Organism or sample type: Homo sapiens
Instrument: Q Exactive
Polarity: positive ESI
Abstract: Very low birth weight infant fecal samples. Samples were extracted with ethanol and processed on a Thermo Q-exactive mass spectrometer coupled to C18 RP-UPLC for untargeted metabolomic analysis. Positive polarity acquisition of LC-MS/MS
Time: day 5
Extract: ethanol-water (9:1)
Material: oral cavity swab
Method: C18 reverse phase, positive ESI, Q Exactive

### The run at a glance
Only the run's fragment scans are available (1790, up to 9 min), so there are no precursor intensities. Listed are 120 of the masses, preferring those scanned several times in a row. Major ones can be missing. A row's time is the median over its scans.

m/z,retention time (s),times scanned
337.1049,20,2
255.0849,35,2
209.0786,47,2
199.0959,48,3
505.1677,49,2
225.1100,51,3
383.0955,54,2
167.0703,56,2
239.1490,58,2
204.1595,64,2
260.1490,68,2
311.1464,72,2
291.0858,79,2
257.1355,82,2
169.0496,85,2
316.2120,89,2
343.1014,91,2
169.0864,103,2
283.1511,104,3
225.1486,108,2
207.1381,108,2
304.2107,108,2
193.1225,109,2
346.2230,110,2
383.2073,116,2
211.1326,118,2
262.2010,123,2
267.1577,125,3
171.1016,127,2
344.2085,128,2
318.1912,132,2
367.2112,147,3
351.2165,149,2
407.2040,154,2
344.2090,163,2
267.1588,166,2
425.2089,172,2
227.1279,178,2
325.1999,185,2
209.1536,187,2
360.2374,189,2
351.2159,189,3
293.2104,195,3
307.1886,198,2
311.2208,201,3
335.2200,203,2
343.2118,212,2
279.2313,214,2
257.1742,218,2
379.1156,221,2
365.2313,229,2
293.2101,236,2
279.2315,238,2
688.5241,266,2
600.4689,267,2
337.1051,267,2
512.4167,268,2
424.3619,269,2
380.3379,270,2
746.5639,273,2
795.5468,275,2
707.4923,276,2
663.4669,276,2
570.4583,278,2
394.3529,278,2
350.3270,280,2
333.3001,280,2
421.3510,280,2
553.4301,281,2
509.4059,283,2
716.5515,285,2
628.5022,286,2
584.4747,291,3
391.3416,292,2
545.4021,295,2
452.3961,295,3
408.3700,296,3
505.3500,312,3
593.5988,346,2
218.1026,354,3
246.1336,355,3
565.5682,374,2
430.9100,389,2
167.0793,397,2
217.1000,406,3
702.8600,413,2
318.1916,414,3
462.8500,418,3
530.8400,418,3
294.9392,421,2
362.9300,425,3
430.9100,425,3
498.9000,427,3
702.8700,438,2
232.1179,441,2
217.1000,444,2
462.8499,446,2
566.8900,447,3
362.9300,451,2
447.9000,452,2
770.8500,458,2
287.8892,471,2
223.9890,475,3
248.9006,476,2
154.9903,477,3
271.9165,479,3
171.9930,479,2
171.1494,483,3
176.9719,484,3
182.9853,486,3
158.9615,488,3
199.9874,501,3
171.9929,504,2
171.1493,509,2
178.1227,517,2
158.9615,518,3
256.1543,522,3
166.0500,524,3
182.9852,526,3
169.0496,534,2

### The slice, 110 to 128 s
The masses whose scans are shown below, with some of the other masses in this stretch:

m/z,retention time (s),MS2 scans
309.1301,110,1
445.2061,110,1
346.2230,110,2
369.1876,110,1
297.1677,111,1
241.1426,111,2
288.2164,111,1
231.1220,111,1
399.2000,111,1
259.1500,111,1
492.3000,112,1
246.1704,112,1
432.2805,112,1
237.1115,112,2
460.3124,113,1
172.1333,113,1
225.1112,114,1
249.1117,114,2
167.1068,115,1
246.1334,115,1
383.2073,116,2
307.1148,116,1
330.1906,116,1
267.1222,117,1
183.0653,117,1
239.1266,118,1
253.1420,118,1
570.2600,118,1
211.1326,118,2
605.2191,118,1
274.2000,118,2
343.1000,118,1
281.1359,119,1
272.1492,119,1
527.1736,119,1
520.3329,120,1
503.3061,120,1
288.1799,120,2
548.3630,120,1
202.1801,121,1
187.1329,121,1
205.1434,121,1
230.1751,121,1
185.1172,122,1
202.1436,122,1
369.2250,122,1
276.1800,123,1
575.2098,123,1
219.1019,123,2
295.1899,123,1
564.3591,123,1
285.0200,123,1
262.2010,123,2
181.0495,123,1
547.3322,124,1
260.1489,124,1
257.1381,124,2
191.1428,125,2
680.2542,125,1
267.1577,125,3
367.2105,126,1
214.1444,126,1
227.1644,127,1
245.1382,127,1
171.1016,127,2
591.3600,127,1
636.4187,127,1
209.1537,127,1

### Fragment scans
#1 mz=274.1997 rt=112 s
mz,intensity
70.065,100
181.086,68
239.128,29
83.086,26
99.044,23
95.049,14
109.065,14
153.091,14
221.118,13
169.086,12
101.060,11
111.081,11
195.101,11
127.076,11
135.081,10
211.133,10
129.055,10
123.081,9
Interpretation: Tentative composition C14H28NO4+. (p = 0.81).
Annotated peaks:
211.133: C12H19O3+
135.081: C9H11O+
129.055: C6H9O3+
127.076: C7H11O2+
111.081: C7H11O+
109.065: C7H9O+
101.060: C5H9O2+
99.044: C5H7O2+
95.049: C6H7O+
83.086: C6H11+

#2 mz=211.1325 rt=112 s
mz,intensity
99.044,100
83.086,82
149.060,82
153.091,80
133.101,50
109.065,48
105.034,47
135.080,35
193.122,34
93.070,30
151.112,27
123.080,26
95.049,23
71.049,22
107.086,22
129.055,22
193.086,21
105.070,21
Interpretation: The ion is C12H19O3+. (p = 1.00).
Annotated peaks:
193.122: C12H17O2+ loss of H2O
153.091: C9H13O2+ loss of C3H6O
151.112: C10H15O+ loss of C2H4O2
149.060: C9H9O2+
135.080: C9H11O+ loss of C3H8O2
133.101: C10H13+ loss of C2H6O3
129.055: C6H9O3+ loss of C6H10
109.065: C7H9O+
107.086: C8H11+
105.070: C8H9+
105.034: C7H5O+
99.044: C5H7O2+
95.049: C6H7O+
93.070: C7H9+
83.086: C6H11+
71.049: C4H7O+

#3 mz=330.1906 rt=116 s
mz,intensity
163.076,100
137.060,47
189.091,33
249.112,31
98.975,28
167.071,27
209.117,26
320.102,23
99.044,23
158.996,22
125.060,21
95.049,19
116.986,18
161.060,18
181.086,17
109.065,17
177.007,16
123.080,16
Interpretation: Ion C16H28NO6+, likely [M+NH4]+ of C16H24O6; structure open. (p = 0.90).
Annotated peaks:
249.112: C14H17O4+
209.117: C12H17O3+
181.086: C10H13O3+
167.071: C9H11O3+
163.076: C10H11O2+
161.060: C10H9O2+
137.060: C8H9O2+
125.060: C7H9O2+
109.065: C7H9O+
99.044: C5H7O2+
95.049: C6H7O+

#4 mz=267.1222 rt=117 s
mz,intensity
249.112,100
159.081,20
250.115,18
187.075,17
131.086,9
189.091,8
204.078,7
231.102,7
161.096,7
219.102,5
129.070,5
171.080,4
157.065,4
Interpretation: Ion C14H19O5+, likely [M+H]+ of C14H18O5; structure open. (p = 0.95).
Annotated peaks:
249.112: C14H17O4+ loss of H2O
231.102: C14H15O3+ loss of 2 H2O
219.102: C13H15O3+ loss of CH4O2
189.091: C12H13O2+ loss of C2H6O3
187.075: C12H11O2+
171.080: C12H11O+
161.096: C11H13O+
159.081: C11H11O+
157.065: C11H9O+
131.086: C10H11+
129.070: C10H9+

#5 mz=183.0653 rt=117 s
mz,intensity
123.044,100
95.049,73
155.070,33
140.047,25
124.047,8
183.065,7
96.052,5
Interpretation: Ion C9H11O4+, likely [M+H]+ of C9H10O4; structure open. (p = 0.97).
Annotated peaks:
183.065: C9H11O4+ (precursor)
155.070: C8H11O3+ loss of CO
140.047: C7H8O3+•
123.044: C7H7O2+ loss of C2H4O2
95.049: C6H7O+ loss of C3H4O3
Possible structures for C9H10O4 [M+H]+ (probability):
Syringaldehyde, COc1cc(C=O)cc(OC)c1O: 0.29
5-hydroxy-2,4-dimethoxybenzaldehyde, COc1cc(OC)c(C=O)cc1O: 0.03
4-hydroxy-2,5-dimethoxybenzaldehyde, COc1cc(C=O)c(OC)cc1O: 0.03
something else: 0.65

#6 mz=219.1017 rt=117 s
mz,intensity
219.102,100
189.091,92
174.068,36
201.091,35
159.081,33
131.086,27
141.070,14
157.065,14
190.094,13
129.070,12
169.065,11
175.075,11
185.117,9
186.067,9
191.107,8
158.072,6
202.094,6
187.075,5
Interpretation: The ion is C13H15O3+. (p = 1.00).
Annotated peaks:
219.102: C13H15O3+ (precursor)
201.091: C13H13O2+ loss of H2O
191.107: C12H15O2+ loss of CO
189.091: C12H13O2+ loss of CH2O
187.075: C12H11O2+ loss of CH4O
175.075: C11H11O2+ loss of C2H4O
174.068: C11H10O2+•
169.065: C12H9O+
159.081: C11H11O+ loss of C2H4O2
157.065: C11H9O+ loss of C2H6O2
141.070: C11H9+ loss of C2H6O3
131.086: C10H11+ loss of C3H4O3
129.070: C10H9+ loss of C3H6O3

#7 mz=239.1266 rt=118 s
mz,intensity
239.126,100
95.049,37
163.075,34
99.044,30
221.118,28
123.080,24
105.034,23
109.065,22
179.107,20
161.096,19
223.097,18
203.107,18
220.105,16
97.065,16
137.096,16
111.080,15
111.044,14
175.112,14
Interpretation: Neutral losses: 2 H2O to 203.107, C2H4O2 to 179.107. Formula candidates: C13H19O4+, score 0.87. The first would be C13H18O4 as [M+H]+. Under C13H19O4+: assigned ions: 223.097 C12H15O4+, 221.118 C13H17O3+, 203.107 C13H15O2+, 179.107 C11H15O2+, 175.112 C12H15O+, 163.075 C10H11O2+, 161.096 C11H13O+, 137.096 C9H13O+, 111.080 C7H11O+, 111.044 C6H7O2+, 109.065 C7H9O+, 105.034 C7H5O+, 99.044 C5H7O2+, 97.065 C6H9O+, 95.049 C6H7O+. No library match. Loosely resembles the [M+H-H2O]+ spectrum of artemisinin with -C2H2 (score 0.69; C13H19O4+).

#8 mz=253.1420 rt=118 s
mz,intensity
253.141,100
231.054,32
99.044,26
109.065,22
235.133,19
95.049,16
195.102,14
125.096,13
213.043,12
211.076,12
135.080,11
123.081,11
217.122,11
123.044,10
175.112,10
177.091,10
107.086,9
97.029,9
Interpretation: Neutral losses: H2O to 235.133. Small ions: 107.086 C8H11+, 97.029 C5H5O2+. No formula scored well. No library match.

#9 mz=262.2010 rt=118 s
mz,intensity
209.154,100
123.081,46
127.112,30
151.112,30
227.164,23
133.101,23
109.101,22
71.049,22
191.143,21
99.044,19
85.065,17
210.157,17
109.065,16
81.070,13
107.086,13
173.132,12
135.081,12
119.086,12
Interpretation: Ion C13H28NO4+, likely [M+NH4]+ of C13H24O4; structure open. (p = 0.90).
Annotated peaks:
227.164: C13H23O3+ loss of H2O + NH3
209.154: C13H21O2+ loss of 2 H2O + NH3
191.143: C13H19O+
173.132: C13H17+
151.112: C10H15O+
135.081: C9H11O+
133.101: C10H13+
127.112: C8H15O+
119.086: C9H11+
109.101: C8H13+
109.065: C7H9O+
107.086: C8H11+
99.044: C5H7O2+
85.065: C5H9O+
81.070: C6H9+
71.049: C4H7O+

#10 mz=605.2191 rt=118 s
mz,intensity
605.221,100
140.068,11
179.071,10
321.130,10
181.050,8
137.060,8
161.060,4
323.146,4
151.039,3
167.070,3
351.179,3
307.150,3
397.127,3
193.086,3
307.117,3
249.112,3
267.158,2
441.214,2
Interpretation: The ion is C28H38NaO13+. (p = 0.96).
Annotated peaks:
605.221: C28H38NaO13+ (precursor)
441.214: C22H33O9+
397.127: C20H22NaO7+
323.146: C15H24NaO6+
321.130: C15H22NaO6+
307.150: C24H19+
267.158: C13H24NaO4+
249.112: C14H17O4+
193.086: C11H13O3+
181.050: C9H9O4+
179.071: C10H11O3+
167.070: C9H11O3+
161.060: C10H9O2+
151.039: C8H7O3+
137.060: C8H9O2+

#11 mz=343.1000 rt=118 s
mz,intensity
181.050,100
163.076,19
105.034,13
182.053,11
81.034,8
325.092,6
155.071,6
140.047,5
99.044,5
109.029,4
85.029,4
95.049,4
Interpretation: Tentative composition C15H19O9+. (p = 0.67).
Annotated peaks:
325.092: C15H17O8+ loss of H2O
181.050: C9H9O4+
163.076: C10H11O2+
155.071: C8H11O3+
109.029: C6H5O2+
105.034: C7H5O+
99.044: C5H7O2+
95.049: C6H7O+
85.029: C4H5O2+
81.034: C5H5O+
Possible structures (probability):
COc1cc(C(=O)OCC2OC(O)C(O)C(O)C2O)cc(OC)c1O as [M+H-H2O]+: 0.44
Benzoic acid + 1O, 2MeO, O-Hex, COc1cc(C(=O)OC2OC(CO)C(O)C(O)C2O)cc(OC)c1O as [M+H-H2O]+: 0.05
COc1cc2cc(OC)c1OC1OC(COC2=O)C(O)C(O)C1O as [M+H]+: 0.03
something else: 0.48

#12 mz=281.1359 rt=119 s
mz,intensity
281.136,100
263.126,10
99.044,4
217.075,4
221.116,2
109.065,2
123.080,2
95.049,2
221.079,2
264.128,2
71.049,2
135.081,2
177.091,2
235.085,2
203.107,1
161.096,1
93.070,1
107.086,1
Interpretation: Ion C13H22NaO5+, likely [M+Na]+ of C13H22O5; structure open. A better scan would help confirm this. (p = 0.76).
Annotated peaks:
281.136: C13H22NaO5+ (precursor)
263.126: C13H20NaO4+ loss of H2O
221.116: C11H18NaO3+ loss of C2H4O2
221.079: C10H14NaO4+ loss of C3H8O
203.107: C13H15O2+
177.091: C11H13O2+
161.096: C11H13O+
135.081: C9H11O+
109.065: C7H9O+
107.086: C8H11+
99.044: C5H7O2+
95.049: C6H7O+
93.070: C7H9+
71.049: C4H7O+

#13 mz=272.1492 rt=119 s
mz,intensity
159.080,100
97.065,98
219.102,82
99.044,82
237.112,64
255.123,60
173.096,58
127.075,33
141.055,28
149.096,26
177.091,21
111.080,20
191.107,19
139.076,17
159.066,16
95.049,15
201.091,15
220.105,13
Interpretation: Ion C13H22NO5+, likely [M+NH4]+ of C13H18O5; structure open. (p = 0.77).
Annotated peaks:
255.123: C13H19O5+ loss of NH3
237.112: C13H17O4+ loss of H2O + NH3
219.102: C13H15O3+ loss of 2 H2O + NH3
201.091: C13H13O2+
191.107: C12H15O2+
177.091: C11H13O2+
173.096: C12H13O+
159.080: C11H11O+
159.066: C7H11O4+
149.096: C10H13O+
141.055: C7H9O3+
139.076: C8H11O2+
127.075: C7H11O2+
111.080: C7H11O+
99.044: C5H7O2+
97.065: C6H9O+
95.049: C6H7O+

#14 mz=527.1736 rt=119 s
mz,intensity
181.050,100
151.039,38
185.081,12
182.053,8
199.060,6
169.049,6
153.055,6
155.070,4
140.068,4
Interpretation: Ion C24H31O13+, likely [M+H]+ of C24H30O13; structure open. A better scan would help confirm this. (p = 0.85).
Annotated peaks:
199.060: C9H11O5+
185.081: C9H13O4+
181.050: C9H9O4+
169.049: C8H9O4+
155.070: C8H11O3+
153.055: C8H9O3+
151.039: C8H7O3+

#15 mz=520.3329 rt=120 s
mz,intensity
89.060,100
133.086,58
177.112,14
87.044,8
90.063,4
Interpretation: [M+NH4]+, C22H46O12, OCCOCCOCCOCCOCCOCCOCCOCCOCCOCCOCCO, undecaethylene glycol [level 2] Isomers are not excluded. Belongs to Organooxygen compounds.
Annotated peaks:
177.112: C8H17O4+ from *CCOCCOCCOCCO
133.086: C6H13O3+ from *CCOCCOCCO
89.060: C4H9O2+ from *CCOCCO
87.044: C4H7O2+

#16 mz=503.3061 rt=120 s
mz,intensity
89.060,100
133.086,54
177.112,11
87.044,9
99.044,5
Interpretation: Appears at about the same time as scan 15, and together they fit one molecule, C22H46O12, as [M+NH4]+ there and [M+H]+ here. Putatively undecaethylene glycol (C22H46O12, [M+H]+): OCCOCCOCCOCCOCCOCCOCCOCCOCCOCCOCCO Regioisomers cannot be ruled out by MS2. Compound class: Organooxygen compounds.
Annotated peaks:
177.112: C8H17O4+ from *CCOCCOCCOCCO
133.086: C6H13O3+ from *CCOCCOCCO
89.060: C4H9O2+ from *CCOCCO
87.044: C4H7O2+

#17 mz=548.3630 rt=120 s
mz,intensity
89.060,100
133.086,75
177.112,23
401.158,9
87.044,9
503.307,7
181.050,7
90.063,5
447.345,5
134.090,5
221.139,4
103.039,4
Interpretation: Ion C24H54NO12+, likely [M+NH4]+ of C24H50O12; structure open. (p = 0.91). Class: Organooxygen compounds.
Annotated peaks:
503.307: C22H47O12+ loss of C2H7N
221.139: C10H21O5+
181.050: C9H9O4+
177.112: C8H17O4+
133.086: C6H13O3+
103.039: C4H7O3+
89.060: C4H9O2+
87.044: C4H7O2+

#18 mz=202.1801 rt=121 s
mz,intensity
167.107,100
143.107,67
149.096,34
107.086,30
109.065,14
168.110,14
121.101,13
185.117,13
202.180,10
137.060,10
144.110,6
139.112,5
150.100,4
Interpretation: The ion is C11H24NO2+. Much of the strong signal is not assigned to this ion.

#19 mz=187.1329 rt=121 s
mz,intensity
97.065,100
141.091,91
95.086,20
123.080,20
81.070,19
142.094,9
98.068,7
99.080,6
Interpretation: Ion C10H19O3+, likely [M+H]+ of C10H18O3; structure open. (p = 0.96).
Annotated peaks:
141.091: C8H13O2+ loss of C2H6O
99.080: C6H11O+ loss of C4H8O2
97.065: C6H9O+ loss of C4H10O2
95.086: C7H11+ loss of C3H8O3
81.070: C6H9+
Possible structures for C10H18O3 [M+H]+ (probability):
ethyl 3-(oxan-3-yl)propanoate, CCOC(=O)CCC1CCCOC1: 0.09
ethyl 2-(2-methyloxan-4-yl)acetate, CCOC(=O)CC1CCOC(C)C1: 0.04
something else: 0.87

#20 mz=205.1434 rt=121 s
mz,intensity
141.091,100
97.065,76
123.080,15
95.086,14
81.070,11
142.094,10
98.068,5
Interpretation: Ion C10H21O4+, likely [M+H]+ of C10H20O4; structure open. (p = 0.99).
Annotated peaks:
141.091: C8H13O2+
97.065: C6H9O+
95.086: C7H11+
81.070: C6H9+

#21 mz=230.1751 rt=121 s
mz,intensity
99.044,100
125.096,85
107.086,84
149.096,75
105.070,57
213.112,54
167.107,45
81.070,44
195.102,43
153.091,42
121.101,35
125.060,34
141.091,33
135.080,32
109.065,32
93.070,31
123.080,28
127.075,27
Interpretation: The ion is C12H24NO3+. (p = 1.00).
Annotated peaks:
167.107: C10H15O2+
153.091: C9H13O2+
149.096: C10H13O+
141.091: C8H13O2+ loss of C4H11NO
135.080: C9H11O+
127.075: C7H11O2+
125.096: C8H13O+
125.060: C7H9O2+
121.101: C9H13+
109.065: C7H9O+
107.086: C8H11+
105.070: C8H9+
99.044: C5H7O2+
93.070: C7H9+
81.070: C6H9+

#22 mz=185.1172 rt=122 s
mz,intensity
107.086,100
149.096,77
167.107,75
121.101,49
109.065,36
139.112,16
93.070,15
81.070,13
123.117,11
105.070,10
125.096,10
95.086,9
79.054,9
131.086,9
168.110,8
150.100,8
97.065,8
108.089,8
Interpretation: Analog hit: Loliolide | CC1(C)CC(O)CC2(C)OC(=O)C=C12 | [M+H]+ | delta -12.0000 | -C. Ion C10H17O3+, neutral C10H16O3. The formula is firmer than the structure.
Annotated peaks:
167.107: C10H15O2+ loss of H2O
149.096: C10H13O+ loss of 2 H2O
139.112: C9H15O+ loss of CH2O2
131.086: C10H11+ loss of 3 H2O
125.096: C8H13O+ loss of C2H4O2
123.117: C9H15+ loss of CH2O3
121.101: C9H13+ loss of CH2O2 + H2O
109.065: C7H9O+ loss of C3H8O2
107.086: C8H11+ loss of C2H6O3
105.070: C8H9+
97.065: C6H9O+ loss of C4H8O2
95.086: C7H11+ loss of C3H6O3
93.070: C7H9+ loss of C3H8O3
81.070: C6H9+
79.054: C6H7+

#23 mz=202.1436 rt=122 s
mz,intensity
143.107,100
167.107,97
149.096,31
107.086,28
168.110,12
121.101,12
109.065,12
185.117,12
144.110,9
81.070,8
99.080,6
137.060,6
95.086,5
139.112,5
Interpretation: Comes out with scan 22, and together they fit one molecule, C10H16O3, as [M+H]+ there and [M+NH4]+ here. That would make the ion C10H20NO3+.
Annotated peaks:
185.117: C10H17O3+ loss of NH3
167.107: C10H15O2+ loss of H2O + NH3
149.096: C10H13O+ loss of 2 H2O + NH3
143.107: C8H15O2+ loss of C2H5NO
139.112: C9H15O+ loss of CH5NO2
121.101: C9H13+
109.065: C7H9O+
107.086: C8H11+
99.080: C6H11O+
95.086: C7H11+
81.070: C6H9+

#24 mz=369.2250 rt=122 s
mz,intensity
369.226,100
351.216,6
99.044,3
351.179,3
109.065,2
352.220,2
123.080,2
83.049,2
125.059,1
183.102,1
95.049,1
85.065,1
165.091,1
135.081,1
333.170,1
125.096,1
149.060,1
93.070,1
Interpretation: Tentative composition C20H33O6+. Possibly formed in the source. (p = 0.80).
Annotated peaks:
369.226: C20H33O6+ (precursor)
351.216: C20H31O5+ loss of H2O
183.102: C10H15O3+
165.091: C10H13O2+
149.060: C9H9O2+
135.081: C9H11O+
125.096: C8H13O+
125.059: C7H9O2+
109.065: C7H9O+
99.044: C5H7O2+
95.049: C6H7O+
93.070: C7H9+
85.065: C5H9O+
83.049: C5H7O+

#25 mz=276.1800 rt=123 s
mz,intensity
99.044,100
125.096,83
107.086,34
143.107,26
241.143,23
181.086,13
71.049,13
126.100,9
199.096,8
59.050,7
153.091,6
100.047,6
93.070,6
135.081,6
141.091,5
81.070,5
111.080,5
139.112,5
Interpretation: Elutes with scan 12, and together they fit one molecule, C13H22O5, as [M+Na]+ there and [M+NH4]+ here. So this ion is probably C13H26NO5+.
Annotated peaks:
241.143: C13H21O4+ loss of H2O + NH3
199.096: C10H15O4+
181.086: C10H13O3+
143.107: C8H15O2+
141.091: C8H13O2+
139.112: C9H15O+
135.081: C9H11O+
125.096: C8H13O+
111.080: C7H11O+
107.086: C8H11+
99.044: C5H7O2+
93.070: C7H9+
81.070: C6H9+
71.049: C4H7O+
59.050: C3H7O+

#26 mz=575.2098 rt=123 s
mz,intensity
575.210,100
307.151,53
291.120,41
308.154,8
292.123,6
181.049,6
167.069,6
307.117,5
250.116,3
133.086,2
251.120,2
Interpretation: Tentatively Lyoniside, COc1cc(C2c3c(cc(OC)c(O)c3OC)CC(CO)C2COC2OCC(O)C(O)C2O)cc(OC)c1O or a related isomer (C27H36O12, [M+Na]+). (p = 0.58).
Annotated peaks:
575.210: C27H36NaO12+ (precursor)
307.151: C15H24NaO5+
291.120: C14H20NaO5+
181.049: C9H9O4+
133.086: C6H13O3+
Possible structures for C27H36O12 [M+Na]+ (probability):
Lyoniside, COc1cc(C2c3c(cc(OC)c(O)c3OC)CC(CO)C2COC2OCC(O)C(O)C2O)cc(OC)c1O: 0.18
COc1cc(C2c3c(cc(OC)c(OC4OCC(O)C(O)C4O)c3OC)CC(CO)C2CO)cc(OC)c1O: 0.05
something else: 0.77

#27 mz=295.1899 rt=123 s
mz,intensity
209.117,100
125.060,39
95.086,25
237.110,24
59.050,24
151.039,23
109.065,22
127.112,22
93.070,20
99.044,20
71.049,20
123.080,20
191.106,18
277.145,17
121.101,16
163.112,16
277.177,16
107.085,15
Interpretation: Tentative composition C17H27O4+. (p = 0.59).
Annotated peaks:
209.117: C12H17O3+ loss of C5H10O
191.106: C12H15O2+
163.112: C11H15O+
151.039: C8H7O3+
127.112: C8H15O+
125.060: C7H9O2+
121.101: C9H13+
109.065: C7H9O+
107.085: C8H11+
99.044: C5H7O2+
95.086: C7H11+
93.070: C7H9+
71.049: C4H7O+
59.050: C3H7O+

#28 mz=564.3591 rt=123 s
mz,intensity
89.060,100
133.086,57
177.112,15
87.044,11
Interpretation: [M+NH4]+ of dodecaethylene glycol (C24H50O13); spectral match. C(COCCOCCOCCOCCOCCOCCOCCOCCOCCOCCO)OCCO Regioisomers cannot be ruled out by MS2. Belongs to Organooxygen compounds.
Annotated peaks:
177.112: C8H17O4+ from *CCOCCOCCOCCO
133.086: C6H13O3+ from *CCOCCOCCO
89.060: C4H9O2+ from *CCOCCO
87.044: C4H7O2+

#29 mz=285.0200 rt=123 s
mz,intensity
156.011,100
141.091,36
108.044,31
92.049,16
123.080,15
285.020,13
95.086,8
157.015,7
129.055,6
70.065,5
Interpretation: Tentatively Sulfachloropyridazine, Nc1ccc(S(=O)(=O)Nc2ccc(Cl)nn2)cc1 (C10H9ClN4O2S, [M+H]+). (p = 0.50). Class: Benzene and substituted derivatives.
Annotated peaks:
285.020: C10H10ClN4O2S+ (precursor)
156.011: C6H6NO2S+
108.044: C6H6NO+
92.049: C6H6N+
70.065: C4H8N+
Possible structures for C10H9ClN4O2S [M+H]+ (probability):
Sulfachloropyridazine, Nc1ccc(S(=O)(=O)Nc2ccc(Cl)nn2)cc1: 0.50
Sulfaclozine, Nc1ccc(S(=O)(=O)Nc2cncc(Cl)n2)cc1: 0.13
something else: 0.37

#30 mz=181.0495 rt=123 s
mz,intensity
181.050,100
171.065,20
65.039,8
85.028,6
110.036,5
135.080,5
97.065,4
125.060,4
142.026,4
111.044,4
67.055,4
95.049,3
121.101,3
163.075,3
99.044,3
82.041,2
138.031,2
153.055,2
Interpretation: The ion is C9H9O4+. Possibly formed in the source. (p = 1.00).
Annotated peaks:
181.050: C9H9O4+ (precursor)
153.055: C8H9O3+ loss of CO
142.026: C6H6O4+•
138.031: C7H6O3+•
125.060: C7H9O2+ loss of C2O2
111.044: C6H7O2+ loss of C3H2O2
110.036: C6H6O2+•
99.044: C5H7O2+ loss of C4H2O2
97.065: C6H9O+ loss of C3O3
95.049: C6H7O+ loss of C3H2O3
85.028: C4H5O2+ loss of C5H4O2
67.055: C5H7+
65.039: C5H5+

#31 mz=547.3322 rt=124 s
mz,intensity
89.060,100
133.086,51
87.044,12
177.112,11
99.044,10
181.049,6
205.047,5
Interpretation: Comes out with scan 28, and the two masses fit one molecule, C24H50O13, as [M+NH4]+ there and [M+H]+ here. [M+H]+ of C24H50O13, probably dodecaethylene glycol, OCCOCCOCCOCCOCCOCCOCCOCCOCCOCCOCCOCCO. (p = 0.83). Class: Organooxygen compounds.
Annotated peaks:
181.049: C9H9O4+
177.112: C8H17O4+ from *CCOCCOCCOCCO
133.086: C6H13O3+ from *CCOCCOCCO
99.044: C5H7O2+
89.060: C4H9O2+ from *CCOCCO
87.044: C4H7O2+
Possible structures for C24H50O13 [M+H]+ (probability):
dodecaethylene glycol, OCCOCCOCCOCCOCCOCCOCCOCCOCCOCCOCCOCCO: 0.83
something else: 0.17

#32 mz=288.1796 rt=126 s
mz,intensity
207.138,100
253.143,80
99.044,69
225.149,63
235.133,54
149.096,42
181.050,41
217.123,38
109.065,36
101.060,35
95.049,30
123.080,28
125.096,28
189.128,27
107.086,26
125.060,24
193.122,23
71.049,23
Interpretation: Ion C14H26NO5+, likely [M+NH4]+ of C14H22O5; structure open. (p = 0.99).
Annotated peaks:
253.143: C14H21O4+ loss of H2O + NH3
235.133: C14H19O3+ loss of 2 H2O + NH3
225.149: C13H21O3+ loss of CH5NO2
217.123: C14H17O2+
207.138: C13H19O2+
193.122: C12H17O2+
189.128: C13H17O+
149.096: C10H13O+
125.096: C8H13O+
125.060: C7H9O2+
109.065: C7H9O+
107.086: C8H11+
101.060: C5H9O2+
99.044: C5H7O2+
95.049: C6H7O+
71.049: C4H7O+

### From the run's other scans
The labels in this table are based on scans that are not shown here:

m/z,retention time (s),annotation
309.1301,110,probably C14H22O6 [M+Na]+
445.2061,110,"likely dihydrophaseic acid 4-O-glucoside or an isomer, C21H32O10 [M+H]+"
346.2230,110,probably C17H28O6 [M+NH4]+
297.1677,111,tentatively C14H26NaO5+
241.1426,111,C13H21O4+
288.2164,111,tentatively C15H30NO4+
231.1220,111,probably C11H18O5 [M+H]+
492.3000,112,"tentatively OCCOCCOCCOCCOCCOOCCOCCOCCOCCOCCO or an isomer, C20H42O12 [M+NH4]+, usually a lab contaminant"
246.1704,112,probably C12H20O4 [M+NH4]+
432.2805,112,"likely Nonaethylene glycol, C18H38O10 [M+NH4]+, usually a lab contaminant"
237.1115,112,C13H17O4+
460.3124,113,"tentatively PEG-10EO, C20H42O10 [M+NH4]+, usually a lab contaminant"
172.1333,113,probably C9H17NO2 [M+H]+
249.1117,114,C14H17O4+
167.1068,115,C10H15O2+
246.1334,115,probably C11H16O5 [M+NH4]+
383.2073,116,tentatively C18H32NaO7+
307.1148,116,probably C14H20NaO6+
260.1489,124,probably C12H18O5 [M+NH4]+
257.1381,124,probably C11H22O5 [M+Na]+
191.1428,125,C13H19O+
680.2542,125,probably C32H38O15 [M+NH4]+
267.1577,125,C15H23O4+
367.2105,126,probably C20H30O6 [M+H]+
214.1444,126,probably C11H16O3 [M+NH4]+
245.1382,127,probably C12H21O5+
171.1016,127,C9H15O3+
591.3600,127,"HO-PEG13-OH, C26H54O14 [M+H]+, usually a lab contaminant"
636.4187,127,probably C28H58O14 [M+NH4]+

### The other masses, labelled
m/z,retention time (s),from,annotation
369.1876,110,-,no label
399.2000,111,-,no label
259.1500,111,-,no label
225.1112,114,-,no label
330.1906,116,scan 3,probably C16H24O6 [M+NH4]+
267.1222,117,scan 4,probably C14H18O5 [M+H]+
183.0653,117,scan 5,probably C9H10O4 [M+H]+
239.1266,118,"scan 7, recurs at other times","no label (perhaps background, or a peak's tail)"
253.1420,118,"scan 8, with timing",probably [M+H-H2O]+ of the molecule that gives 288.1799 (C14H22O5)
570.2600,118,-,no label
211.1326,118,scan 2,C12H19O3+
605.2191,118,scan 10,C28H38NaO13+
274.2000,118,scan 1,tentatively C14H28NO4+
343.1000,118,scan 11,tentatively C15H19O9+
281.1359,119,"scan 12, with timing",probably [M+Na]+ of the molecule that gives 276.1800 (C13H22O5)
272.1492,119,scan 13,probably C13H18O5 [M+NH4]+
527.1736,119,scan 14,probably C24H30O13 [M+H]+
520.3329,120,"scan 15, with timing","probably [M+NH4]+ of the molecule that gives 503.3061 (putatively undecaethylene glycol), usually a lab contaminant"
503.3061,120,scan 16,"putatively undecaethylene glycol, C22H46O12 [M+H]+, usually a lab contaminant"
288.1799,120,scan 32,probably C14H22O5 [M+NH4]+
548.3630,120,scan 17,probably C24H50O12 [M+NH4]+
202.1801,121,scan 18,probably C11H24NO2+ (the spectrum may be mixed)
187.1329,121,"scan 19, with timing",probably [M+H-H2O]+ of the molecule that gives 205.1434 (C10H20O4)
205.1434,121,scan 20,probably C10H20O4 [M+H]+
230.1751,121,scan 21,C12H24NO3+
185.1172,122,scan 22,probably C10H16O3 [M+H]+
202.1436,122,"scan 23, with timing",probably [M+NH4]+ of the molecule that gives 185.1172 (C10H16O3)
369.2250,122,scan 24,tentatively C20H33O6+
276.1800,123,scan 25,probably C13H22O5 [M+NH4]+
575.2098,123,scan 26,"tentatively Lyoniside or an isomer, C27H36O12 [M+Na]+"
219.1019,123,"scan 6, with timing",probably [M+H-2H2O]+ of the molecule that gives 272.1492 (C13H18O5)
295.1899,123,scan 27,tentatively C17H27O4+
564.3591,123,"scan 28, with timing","probably [M+NH4]+ of the molecule that gives 547.3322 (likely dodecaethylene glycol), usually a lab contaminant"
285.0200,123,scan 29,"tentatively Sulfachloropyridazine, C10H9ClN4O2S [M+H]+, often an added standard"
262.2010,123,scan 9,probably C13H24O4 [M+NH4]+
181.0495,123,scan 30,C9H9O4+
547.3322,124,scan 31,"likely dodecaethylene glycol, C24H50O13 [M+H]+, usually a lab contaminant"
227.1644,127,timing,probably [M+H-H2O]+ of the molecule that gives 262.2010 (C13H24O4)
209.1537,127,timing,probably [M+H-2H2O]+ of the molecule that gives 262.2010 (C13H24O4)

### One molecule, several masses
- At 119 s, 2 masses probably come from one molecule, C13H18O5: 272.1492 [M+NH4]+ and 219.1019 [M+H-2H2O]+.
- At 120 s, 2 masses probably come from one molecule, putatively undecaethylene glycol (C22H46O12), usually a lab contaminant: 503.3061 [M+H]+ and 520.3329 [M+NH4]+.
- At 120 s, 2 masses probably come from one molecule, C14H22O5: 288.1799 [M+NH4]+ and 253.1420 [M+H-H2O]+.
- At 121 s, 2 masses probably come from one molecule, C10H20O4: 205.1434 [M+H]+ and 187.1329 [M+H-H2O]+.
- At 122 s, 2 masses probably come from one molecule, C10H16O3: 185.1172 [M+H]+ and 202.1436 [M+NH4]+.
- At 123 s, 2 masses probably come from one molecule, C13H22O5: 276.1800 [M+NH4]+ and 281.1359 [M+Na]+.
- At 123 s, 3 masses probably come from one molecule, C13H24O4: 262.2010 [M+NH4]+, 227.1644 [M+H-H2O]+ and 209.1537 [M+H-2H2O]+.
- At 124 s, 2 masses probably come from one molecule, likely dodecaethylene glycol (C24H50O13), usually a lab contaminant: 547.3322 [M+H]+ and 564.3591 [M+NH4]+.